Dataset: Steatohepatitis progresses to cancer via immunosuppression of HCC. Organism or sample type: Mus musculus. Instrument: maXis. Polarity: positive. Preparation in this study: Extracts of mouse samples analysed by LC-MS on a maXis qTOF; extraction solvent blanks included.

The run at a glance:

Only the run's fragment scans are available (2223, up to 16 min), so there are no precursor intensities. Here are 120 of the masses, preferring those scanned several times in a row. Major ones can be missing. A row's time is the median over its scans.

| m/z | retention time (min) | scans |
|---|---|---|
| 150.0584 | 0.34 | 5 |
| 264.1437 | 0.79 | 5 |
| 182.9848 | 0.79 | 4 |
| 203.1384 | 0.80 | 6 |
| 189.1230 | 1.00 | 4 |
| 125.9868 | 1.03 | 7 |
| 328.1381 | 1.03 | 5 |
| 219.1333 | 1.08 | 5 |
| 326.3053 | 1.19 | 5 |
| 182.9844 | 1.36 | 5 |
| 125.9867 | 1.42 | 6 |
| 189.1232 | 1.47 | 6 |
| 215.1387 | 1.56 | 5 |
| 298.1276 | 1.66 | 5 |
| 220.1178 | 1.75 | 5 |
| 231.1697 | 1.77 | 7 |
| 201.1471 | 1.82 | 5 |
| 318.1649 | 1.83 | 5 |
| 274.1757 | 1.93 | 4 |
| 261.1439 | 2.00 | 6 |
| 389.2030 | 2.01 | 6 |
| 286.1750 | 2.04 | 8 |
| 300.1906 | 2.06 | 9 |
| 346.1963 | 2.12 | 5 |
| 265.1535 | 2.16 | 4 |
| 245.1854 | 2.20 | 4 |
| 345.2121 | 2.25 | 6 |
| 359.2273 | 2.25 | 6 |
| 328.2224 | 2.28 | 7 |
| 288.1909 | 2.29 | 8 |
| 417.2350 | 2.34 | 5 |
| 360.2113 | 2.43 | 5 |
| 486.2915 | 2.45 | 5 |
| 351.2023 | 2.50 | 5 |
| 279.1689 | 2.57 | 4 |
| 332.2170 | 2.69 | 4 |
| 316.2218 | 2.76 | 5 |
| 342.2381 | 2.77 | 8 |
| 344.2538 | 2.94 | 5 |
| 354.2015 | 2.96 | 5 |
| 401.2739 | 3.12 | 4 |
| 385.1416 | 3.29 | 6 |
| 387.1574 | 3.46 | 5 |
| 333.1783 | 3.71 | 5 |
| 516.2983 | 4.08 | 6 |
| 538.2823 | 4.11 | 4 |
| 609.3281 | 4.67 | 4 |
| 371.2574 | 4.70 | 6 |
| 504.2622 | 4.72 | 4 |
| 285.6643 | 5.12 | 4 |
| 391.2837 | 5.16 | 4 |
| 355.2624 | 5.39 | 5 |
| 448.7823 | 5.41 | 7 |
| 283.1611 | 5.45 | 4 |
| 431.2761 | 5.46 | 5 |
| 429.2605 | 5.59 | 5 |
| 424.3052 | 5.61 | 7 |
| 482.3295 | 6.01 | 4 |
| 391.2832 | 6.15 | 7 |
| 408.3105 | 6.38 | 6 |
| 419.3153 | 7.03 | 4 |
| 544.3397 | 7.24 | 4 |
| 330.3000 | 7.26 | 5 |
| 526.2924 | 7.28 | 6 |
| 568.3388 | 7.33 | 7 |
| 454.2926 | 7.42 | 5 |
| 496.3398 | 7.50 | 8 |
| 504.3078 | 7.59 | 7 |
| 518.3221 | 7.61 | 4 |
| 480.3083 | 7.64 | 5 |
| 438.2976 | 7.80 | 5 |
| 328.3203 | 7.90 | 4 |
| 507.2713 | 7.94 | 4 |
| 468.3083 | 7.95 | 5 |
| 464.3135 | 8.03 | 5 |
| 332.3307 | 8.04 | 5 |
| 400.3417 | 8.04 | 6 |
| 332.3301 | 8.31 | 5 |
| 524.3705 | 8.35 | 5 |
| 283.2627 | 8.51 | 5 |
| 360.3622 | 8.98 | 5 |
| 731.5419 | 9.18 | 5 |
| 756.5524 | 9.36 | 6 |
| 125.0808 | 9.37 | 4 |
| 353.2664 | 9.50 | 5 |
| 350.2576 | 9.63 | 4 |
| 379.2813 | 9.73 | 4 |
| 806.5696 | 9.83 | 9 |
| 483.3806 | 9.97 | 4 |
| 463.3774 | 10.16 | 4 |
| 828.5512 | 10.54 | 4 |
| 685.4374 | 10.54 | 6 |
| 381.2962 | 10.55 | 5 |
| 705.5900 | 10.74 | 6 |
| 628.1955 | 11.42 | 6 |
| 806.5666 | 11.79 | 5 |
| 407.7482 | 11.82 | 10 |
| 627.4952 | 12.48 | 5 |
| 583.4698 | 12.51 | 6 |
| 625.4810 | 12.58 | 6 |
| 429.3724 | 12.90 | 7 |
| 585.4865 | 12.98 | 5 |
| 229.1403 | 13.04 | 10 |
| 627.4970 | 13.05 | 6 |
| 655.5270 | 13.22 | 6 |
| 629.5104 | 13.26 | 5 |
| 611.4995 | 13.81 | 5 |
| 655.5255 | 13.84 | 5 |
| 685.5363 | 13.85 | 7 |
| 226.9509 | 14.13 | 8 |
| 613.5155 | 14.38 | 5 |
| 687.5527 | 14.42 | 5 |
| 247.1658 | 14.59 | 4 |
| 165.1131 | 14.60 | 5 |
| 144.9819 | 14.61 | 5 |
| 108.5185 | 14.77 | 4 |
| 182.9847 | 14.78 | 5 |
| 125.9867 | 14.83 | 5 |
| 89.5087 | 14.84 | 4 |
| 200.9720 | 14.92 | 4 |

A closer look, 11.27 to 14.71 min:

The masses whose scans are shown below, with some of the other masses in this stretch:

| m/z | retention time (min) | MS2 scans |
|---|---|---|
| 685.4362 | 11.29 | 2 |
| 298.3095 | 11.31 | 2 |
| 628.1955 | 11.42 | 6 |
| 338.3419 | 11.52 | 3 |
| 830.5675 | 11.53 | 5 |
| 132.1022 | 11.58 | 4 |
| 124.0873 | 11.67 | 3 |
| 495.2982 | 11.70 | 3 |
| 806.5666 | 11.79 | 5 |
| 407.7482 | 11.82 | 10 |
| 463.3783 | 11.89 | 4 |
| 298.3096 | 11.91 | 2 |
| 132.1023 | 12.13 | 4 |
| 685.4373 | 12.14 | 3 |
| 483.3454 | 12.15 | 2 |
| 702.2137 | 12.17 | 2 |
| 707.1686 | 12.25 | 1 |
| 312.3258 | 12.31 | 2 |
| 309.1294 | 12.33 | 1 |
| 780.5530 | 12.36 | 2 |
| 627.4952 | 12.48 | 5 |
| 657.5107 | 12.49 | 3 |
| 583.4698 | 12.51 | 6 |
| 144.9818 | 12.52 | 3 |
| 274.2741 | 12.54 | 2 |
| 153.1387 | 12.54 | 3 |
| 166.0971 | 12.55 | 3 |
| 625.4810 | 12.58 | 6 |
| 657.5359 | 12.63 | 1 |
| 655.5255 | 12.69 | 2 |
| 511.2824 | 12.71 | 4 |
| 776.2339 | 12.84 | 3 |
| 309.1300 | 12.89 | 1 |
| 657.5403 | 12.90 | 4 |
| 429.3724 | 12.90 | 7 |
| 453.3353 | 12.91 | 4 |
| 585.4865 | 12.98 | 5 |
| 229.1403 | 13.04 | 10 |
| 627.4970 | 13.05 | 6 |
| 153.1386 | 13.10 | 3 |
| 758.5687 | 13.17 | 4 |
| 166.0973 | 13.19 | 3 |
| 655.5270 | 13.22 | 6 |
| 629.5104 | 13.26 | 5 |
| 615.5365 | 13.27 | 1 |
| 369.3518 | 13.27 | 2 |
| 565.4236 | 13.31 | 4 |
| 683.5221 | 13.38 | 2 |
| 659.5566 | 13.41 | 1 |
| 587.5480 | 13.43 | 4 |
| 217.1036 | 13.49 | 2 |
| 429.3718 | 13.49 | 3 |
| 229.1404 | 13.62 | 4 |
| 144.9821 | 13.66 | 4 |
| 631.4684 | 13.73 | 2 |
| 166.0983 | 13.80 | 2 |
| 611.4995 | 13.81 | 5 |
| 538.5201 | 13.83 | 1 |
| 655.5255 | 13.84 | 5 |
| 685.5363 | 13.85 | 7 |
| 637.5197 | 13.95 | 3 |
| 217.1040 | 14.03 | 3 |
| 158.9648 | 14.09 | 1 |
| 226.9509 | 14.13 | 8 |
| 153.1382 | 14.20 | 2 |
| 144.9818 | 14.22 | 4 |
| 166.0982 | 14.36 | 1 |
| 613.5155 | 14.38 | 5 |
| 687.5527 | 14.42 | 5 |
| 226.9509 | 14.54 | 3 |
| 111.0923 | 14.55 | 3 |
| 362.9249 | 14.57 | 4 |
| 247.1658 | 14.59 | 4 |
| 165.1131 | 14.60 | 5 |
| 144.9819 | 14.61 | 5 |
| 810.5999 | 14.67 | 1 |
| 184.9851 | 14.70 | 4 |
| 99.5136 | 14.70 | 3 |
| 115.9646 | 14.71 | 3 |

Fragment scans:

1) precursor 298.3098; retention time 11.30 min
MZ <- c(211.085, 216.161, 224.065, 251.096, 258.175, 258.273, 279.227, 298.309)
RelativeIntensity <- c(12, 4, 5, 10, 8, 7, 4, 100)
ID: The ion is C19H40NO+.

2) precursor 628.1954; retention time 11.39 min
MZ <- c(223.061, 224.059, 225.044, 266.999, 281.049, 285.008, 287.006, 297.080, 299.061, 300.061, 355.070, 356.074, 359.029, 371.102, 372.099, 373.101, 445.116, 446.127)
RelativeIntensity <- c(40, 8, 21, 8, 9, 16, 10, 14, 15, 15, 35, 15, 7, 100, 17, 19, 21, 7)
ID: Likely siloxane background ion. Confidence 0.95.

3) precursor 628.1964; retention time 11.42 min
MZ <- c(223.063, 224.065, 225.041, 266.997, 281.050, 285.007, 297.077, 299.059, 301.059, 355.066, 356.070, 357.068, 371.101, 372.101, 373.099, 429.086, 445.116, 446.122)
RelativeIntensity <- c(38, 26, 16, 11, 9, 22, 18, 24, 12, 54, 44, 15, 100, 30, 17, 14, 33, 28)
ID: Likely siloxane background ion. Confidence 0.95.

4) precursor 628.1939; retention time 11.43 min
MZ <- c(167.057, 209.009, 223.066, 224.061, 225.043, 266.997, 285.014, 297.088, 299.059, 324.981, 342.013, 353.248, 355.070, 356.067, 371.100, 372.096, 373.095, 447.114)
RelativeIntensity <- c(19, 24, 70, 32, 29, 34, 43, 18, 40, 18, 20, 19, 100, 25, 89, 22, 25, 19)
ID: Likely siloxane background ion. This scan alone may not settle the call. Confidence 0.93.

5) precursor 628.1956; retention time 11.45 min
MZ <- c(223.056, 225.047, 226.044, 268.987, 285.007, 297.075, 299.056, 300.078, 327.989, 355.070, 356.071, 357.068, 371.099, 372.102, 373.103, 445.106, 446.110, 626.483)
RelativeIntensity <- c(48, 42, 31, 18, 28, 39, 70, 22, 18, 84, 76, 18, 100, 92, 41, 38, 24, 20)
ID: Likely siloxane background ion. This scan alone may not settle the call. Confidence 0.93.

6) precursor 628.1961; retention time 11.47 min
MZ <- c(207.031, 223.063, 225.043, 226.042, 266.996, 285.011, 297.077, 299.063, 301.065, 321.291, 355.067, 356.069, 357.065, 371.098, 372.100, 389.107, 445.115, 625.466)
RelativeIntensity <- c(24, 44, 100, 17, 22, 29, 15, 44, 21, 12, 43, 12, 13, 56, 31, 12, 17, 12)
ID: Likely siloxane background ion. Confidence 0.95.

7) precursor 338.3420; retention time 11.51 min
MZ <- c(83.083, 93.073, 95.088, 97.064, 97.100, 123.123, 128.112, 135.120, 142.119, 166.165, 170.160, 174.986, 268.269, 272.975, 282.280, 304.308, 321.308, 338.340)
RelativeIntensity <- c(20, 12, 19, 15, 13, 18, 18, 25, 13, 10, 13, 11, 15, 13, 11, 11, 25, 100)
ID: The ion is C22H44NO+. This scan alone may not settle the call. Much of the strong signal is not assigned to this ion.

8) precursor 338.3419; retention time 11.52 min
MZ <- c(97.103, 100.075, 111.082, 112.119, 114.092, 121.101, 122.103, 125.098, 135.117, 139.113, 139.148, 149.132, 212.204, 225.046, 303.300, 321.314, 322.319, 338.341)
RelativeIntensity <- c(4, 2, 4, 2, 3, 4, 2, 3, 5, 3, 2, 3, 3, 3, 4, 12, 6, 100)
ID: Likely the lipid FA 22:1 amide (C22H43NO, [M+H]+).

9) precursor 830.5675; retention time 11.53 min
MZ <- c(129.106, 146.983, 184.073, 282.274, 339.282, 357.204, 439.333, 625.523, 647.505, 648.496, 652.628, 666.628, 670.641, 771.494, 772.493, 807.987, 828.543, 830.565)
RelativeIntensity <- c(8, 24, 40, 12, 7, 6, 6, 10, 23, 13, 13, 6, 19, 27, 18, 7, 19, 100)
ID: A weak lead: PC 40:8, C48H80NO8P, [M+H]+. Confidence 0.58.
Assigned peaks: 184.073: C5H15NO4P+; 357.204: C15H34O7P+; 439.333: C26H48O3P+; 771.494: C45H72O8P+ loss of C3H9N; 772.493: C44H71NO8P+ loss of C4H10; 830.565: precursor

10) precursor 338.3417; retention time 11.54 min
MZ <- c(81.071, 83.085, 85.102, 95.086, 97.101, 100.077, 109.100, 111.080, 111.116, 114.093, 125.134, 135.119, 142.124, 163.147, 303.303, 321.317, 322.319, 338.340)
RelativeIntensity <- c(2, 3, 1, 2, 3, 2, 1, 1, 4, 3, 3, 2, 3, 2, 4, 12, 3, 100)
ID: C22H44NO+; most likely C22H43NO as [M+H]+. No structure assigned. Confidence 0.95. Likely class: Fatty Acyls.
Assigned peaks: 83.085: C6H11+; 85.102: C6H13+; 95.086: C7H11+; 97.101: C7H13+; 111.080: C7H11O+; 111.116: C8H15+; 142.124: C8H16NO+; 321.317: C22H41O+ loss of NH3; 338.340: precursor

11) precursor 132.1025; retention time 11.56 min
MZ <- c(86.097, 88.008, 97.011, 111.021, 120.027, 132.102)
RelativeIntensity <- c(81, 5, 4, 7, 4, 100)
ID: C6H14NO2+; most likely C6H13NO2 as [M+H]+. No structure assigned. Confidence 0.89. Likely class: Carboxylic acids and derivatives. This scan alone may not settle the call.
Structure candidates for C6H13NO2 [M+H]+, most likely first: Leucine, CC(C)CC(N)C(=O)O 0.35; Isoleucine, CCC(C)C(N)C(=O)O 0.10; something else 0.55
Assigned peaks: 86.097: C5H12N+ loss of CH2O2; 132.102: precursor

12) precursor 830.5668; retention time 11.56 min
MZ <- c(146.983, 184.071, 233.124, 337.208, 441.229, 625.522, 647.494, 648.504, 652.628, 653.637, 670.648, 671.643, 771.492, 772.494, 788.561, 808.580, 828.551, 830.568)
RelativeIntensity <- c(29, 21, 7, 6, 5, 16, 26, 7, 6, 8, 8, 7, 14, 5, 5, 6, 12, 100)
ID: C46H82NNaO8P+; most likely C46H82NO8P as [M+Na]+. No structure assigned. Confidence 0.75. Likely class: Glycerophospholipids.
Assigned peaks: 146.983: C2H5NaO4P+; 771.492: C43H73NaO8P+ loss of C3H9N; 830.568: precursor

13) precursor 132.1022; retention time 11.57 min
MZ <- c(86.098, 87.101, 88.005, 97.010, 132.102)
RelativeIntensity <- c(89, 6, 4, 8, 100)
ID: The ion is C6H14NO2+. This scan alone may not settle the call.

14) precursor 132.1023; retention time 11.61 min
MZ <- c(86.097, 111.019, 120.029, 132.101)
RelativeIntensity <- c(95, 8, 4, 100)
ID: Tentatively Leucine, CC(C)CC(N)C(=O)O or a related isomer (C6H13NO2, [M+H]+). Confidence 0.64. Likely class: Carboxylic acids and derivatives.
Assigned peaks: 86.097: C5H12N+ loss of CH2O2; 132.101: precursor

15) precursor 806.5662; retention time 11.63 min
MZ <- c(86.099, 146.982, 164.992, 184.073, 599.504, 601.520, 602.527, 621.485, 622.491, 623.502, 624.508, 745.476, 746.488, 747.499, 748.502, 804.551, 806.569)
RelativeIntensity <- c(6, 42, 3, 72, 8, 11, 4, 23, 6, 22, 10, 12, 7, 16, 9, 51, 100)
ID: C46H81NO8P+; most likely C46H80NO8P as [M+H]+. No structure assigned. Confidence 0.88. Likely class: Glycerophospholipids. This scan alone may not settle the call.
Assigned peaks: 184.073: C5H15NO4P+; 599.504: C39H67O4+; 601.520: C39H69O4+; 602.527: C35H73NO4P+; 621.485: C34H70O7P+; 746.488: C43H71O8P+•; 747.499: C43H72O8P+ loss of C3H9N; 748.502: C43H73O8P+•; 806.569: precursor

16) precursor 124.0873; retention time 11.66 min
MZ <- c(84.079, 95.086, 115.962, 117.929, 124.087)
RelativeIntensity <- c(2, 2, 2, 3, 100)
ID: Tentative composition C6H10N3+. This scan alone may not settle the call.

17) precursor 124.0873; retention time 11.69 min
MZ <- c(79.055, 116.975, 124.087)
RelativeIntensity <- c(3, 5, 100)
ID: Tentative composition C6H10N3+. This scan alone may not settle the call.

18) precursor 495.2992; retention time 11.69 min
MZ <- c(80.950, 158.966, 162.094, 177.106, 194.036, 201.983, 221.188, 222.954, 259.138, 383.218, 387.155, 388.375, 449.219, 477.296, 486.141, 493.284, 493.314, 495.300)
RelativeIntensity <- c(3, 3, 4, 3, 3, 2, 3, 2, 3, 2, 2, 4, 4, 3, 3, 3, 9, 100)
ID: The ion is C29H45NaO3P+. Another ion of the same compound would help confirm this.

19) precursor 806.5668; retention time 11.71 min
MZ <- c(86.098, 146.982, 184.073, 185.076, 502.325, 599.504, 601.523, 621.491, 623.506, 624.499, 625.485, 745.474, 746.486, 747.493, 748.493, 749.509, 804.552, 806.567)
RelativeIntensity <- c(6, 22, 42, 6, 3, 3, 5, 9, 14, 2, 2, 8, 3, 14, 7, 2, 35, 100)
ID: C46H81NO8P+; most likely C46H80NO8P as [M+H]+. No structure assigned. Confidence 0.90. Likely class: Glycerophospholipids.
Assigned peaks: 86.098: C5H12N+; 184.073: C5H15NO4P+; 599.504: C39H67O4+; 621.491: C41H65O4+; 747.493: C43H72O8P+ loss of C3H9N; 748.493: C42H71NO8P+ loss of C4H10; 749.509: C43H74O8P+ loss of C3H7N; 806.567: precursor

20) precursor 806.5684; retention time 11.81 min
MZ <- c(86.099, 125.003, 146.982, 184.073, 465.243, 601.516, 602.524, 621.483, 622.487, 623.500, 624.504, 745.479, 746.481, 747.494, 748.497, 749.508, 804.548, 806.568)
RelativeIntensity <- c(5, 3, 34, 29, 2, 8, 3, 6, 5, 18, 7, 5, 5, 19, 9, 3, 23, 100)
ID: The ion is C46H81NO8P+. Confidence 0.93. Likely class: Glycerophospholipids. This scan alone may not settle the call.
Assigned peaks: 184.073: C5H15NO4P+; 465.243: C25H38O6P+; 621.483: C34H70O7P+; 622.487: C40H64NO4+; 747.494: C43H72O8P+ loss of C3H9N; 806.568: precursor

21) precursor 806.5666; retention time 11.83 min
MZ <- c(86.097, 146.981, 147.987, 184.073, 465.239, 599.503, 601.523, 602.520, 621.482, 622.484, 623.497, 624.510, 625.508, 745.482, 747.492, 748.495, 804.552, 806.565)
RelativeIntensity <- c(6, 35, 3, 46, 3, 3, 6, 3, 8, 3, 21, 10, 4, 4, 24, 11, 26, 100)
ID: Small ions: 86.097 C5H12N+. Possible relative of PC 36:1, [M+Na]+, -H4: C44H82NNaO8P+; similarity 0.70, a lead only.

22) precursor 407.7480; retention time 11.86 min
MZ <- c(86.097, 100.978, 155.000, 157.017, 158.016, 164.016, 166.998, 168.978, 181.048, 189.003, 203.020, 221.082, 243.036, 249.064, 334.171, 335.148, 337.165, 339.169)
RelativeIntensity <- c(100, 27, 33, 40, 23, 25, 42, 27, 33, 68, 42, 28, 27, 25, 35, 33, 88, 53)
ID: Small ions: 86.097 C5H12N+. Commonly read as 86.097 (leucine or isoleucine immonium), though other structures fit.

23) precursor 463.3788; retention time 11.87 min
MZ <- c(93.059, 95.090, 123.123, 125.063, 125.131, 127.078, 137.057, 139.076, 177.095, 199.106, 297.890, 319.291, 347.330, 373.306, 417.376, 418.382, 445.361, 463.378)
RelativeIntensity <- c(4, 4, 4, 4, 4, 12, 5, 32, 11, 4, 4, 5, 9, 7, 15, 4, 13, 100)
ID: Tentative composition C29H51O4+.

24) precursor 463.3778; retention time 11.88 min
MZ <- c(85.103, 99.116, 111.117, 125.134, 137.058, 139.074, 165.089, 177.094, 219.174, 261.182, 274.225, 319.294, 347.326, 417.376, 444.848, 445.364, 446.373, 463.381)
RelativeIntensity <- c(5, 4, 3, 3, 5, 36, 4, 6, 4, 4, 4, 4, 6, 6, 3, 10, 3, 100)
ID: Tentative composition C29H51O4+.

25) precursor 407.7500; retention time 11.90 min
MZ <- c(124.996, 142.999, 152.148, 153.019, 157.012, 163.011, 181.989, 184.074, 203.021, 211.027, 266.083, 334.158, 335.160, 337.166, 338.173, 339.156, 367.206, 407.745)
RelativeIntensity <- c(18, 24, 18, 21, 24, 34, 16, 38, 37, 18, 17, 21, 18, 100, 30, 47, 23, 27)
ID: Small ions: 142.999 C5H3O5+.

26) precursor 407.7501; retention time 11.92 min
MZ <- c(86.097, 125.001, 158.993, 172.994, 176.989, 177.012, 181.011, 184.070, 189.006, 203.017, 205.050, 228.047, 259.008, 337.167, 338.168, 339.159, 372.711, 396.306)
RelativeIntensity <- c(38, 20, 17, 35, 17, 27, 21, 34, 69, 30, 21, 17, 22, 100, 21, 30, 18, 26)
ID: Small ions: 86.097 C5H12N+. Commonly read as 86.097 (leucine or isoleucine immonium), though other structures fit.

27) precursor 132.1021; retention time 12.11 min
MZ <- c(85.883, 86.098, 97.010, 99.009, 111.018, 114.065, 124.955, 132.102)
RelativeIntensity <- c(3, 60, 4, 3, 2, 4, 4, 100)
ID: The ion is C6H14NO2+. This scan alone may not settle the call.

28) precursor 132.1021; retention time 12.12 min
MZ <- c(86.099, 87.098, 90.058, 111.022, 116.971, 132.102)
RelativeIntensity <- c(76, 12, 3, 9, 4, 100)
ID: The ion is C6H14NO2+. This scan alone may not settle the call.

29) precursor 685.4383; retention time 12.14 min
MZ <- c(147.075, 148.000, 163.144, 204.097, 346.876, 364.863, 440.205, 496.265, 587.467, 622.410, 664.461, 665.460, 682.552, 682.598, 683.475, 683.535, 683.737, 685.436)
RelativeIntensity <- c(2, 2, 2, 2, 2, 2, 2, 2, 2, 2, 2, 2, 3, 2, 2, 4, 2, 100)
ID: Tentative composition C42H63NaO4P+. Another ion of the same compound would help confirm this.

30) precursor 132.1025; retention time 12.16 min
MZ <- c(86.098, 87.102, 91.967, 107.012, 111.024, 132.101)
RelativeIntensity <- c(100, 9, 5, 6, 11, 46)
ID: Tentative composition C6H14NO2+. This scan alone may not settle the call.

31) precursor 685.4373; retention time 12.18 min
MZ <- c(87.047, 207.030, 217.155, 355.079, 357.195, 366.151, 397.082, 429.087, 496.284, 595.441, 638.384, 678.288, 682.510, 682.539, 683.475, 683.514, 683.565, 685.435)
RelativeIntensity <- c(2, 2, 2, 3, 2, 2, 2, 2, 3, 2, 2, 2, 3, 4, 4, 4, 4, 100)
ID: The ion is C42H63NaO4P+. Another ion of the same compound would help confirm this.

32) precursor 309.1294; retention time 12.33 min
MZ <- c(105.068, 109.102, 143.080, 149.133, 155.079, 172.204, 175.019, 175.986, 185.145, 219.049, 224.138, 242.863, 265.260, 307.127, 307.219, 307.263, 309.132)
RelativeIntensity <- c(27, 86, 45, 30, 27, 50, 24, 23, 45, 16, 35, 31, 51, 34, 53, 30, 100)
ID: Small ions: 149.133 C11H17+, 109.102 C8H13+.

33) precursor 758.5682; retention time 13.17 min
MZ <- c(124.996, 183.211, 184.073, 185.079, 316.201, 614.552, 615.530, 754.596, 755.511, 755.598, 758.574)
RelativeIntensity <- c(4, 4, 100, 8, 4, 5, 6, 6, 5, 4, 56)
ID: Level 3: PC 34:2 | C42H80NO8P | [M+H]+.
Assigned peaks: 183.211: C13H27+; 184.073: C5H15NO4P+; 614.552: C40H72NO3+; 758.574: precursor

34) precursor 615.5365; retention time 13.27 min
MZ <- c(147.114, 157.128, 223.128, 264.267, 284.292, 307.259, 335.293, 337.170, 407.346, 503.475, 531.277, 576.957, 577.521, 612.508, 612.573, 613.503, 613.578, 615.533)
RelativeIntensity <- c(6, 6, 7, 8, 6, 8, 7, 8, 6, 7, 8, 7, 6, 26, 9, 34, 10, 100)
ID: Tentative composition C40H71O4+. This scan alone may not settle the call.

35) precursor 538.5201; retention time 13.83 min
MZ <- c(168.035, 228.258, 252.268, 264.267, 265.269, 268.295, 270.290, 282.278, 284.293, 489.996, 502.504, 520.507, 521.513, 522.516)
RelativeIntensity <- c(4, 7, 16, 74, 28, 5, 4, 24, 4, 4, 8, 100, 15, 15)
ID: [M+H]+ of Cer 18:1;O2/16:0, C34H67NO3 (rule-based lipid annotation).
Assigned peaks: 252.268: C17H34N+; 282.278: C18H36NO+; 520.507: C34H66NO2+ loss of H2O

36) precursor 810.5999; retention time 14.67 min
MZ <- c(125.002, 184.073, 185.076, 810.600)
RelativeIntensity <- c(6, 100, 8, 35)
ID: phosphatidylcholine; PC 38:4; C46H84NO8P; [M+H]+.
Assigned peaks: 184.073: C5H15NO4P+; 810.600: precursor

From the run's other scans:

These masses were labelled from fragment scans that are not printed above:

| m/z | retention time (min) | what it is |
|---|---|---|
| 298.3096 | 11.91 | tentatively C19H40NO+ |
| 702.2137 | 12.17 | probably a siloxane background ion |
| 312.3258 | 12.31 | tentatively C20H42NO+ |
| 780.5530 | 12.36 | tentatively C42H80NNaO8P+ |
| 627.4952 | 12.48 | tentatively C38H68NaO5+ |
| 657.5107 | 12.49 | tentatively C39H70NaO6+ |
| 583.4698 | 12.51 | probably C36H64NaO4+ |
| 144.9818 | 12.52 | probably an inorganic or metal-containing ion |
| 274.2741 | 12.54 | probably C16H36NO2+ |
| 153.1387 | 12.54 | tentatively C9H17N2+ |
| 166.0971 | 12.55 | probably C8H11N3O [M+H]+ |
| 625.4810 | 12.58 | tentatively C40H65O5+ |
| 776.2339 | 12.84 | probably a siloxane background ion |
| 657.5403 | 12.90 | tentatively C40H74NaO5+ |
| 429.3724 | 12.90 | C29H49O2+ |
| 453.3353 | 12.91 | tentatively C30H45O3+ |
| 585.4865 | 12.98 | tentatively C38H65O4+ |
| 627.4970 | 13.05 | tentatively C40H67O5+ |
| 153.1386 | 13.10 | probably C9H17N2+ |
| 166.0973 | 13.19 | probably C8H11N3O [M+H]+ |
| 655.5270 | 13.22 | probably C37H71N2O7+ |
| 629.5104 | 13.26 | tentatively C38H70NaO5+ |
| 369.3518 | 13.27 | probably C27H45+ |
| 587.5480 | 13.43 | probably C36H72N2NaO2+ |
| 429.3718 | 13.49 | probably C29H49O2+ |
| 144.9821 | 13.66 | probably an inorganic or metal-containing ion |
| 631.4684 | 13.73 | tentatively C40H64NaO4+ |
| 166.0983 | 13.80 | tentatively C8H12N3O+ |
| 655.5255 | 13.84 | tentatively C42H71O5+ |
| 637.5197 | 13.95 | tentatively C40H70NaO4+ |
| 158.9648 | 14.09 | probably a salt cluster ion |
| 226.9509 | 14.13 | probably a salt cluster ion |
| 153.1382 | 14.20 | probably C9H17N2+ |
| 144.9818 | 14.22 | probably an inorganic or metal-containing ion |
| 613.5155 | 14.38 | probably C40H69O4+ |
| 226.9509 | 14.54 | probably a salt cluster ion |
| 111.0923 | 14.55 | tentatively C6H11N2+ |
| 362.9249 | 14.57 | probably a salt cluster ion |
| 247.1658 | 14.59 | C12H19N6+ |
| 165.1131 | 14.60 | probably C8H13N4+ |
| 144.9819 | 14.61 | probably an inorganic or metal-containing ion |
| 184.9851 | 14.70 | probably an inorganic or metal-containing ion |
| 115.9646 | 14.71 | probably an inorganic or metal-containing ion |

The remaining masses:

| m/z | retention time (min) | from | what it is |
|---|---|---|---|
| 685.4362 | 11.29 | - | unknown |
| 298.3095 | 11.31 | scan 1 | probably C19H40NO+ |
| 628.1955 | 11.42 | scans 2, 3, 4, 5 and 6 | probably a siloxane background ion |
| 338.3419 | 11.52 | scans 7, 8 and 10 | likely FA 22:1 amide, C22H43NO [M+H]+, usually a lab contaminant |
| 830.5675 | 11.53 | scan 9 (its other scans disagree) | tentatively PC 40:8, C48H80NO8P [M+H]+ |
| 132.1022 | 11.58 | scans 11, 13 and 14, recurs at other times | tentatively Leucine or an isomer, C6H13NO2 [M+H]+ (perhaps background, or a peak's tail) |
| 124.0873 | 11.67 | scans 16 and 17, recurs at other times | tentatively C6H10N3+ (perhaps background, or a peak's tail) |
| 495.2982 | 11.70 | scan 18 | probably C29H45NaO3P+ |
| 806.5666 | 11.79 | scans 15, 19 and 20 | probably C46H80NO8P [M+H]+ |
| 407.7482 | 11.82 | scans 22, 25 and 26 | unknown |
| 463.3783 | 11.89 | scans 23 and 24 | tentatively C29H51O4+ |
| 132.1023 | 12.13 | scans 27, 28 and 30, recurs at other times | probably C6H14NO2+ (perhaps background, or a peak's tail) |
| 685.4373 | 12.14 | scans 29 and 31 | tentatively C42H63NaO4P+ |
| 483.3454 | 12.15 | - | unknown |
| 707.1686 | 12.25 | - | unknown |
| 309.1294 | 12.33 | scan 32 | unknown |
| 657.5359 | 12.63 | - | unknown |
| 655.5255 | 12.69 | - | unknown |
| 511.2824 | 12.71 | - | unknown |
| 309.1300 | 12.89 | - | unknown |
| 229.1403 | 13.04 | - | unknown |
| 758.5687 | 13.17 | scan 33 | PC 34:2, C42H80NO8P [M+H]+ |
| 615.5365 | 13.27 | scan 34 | tentatively C40H71O4+ |
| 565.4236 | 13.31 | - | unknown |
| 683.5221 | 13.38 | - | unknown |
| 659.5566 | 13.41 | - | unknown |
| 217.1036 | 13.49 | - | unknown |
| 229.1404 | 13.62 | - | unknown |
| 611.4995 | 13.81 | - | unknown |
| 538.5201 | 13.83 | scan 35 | Cer 18:1;O2/16:0, C34H67NO3 [M+H]+ |
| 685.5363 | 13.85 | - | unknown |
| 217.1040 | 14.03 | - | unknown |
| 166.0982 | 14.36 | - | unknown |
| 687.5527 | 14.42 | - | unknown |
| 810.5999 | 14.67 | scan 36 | PC 38:4, C46H84NO8P [M+H]+ |
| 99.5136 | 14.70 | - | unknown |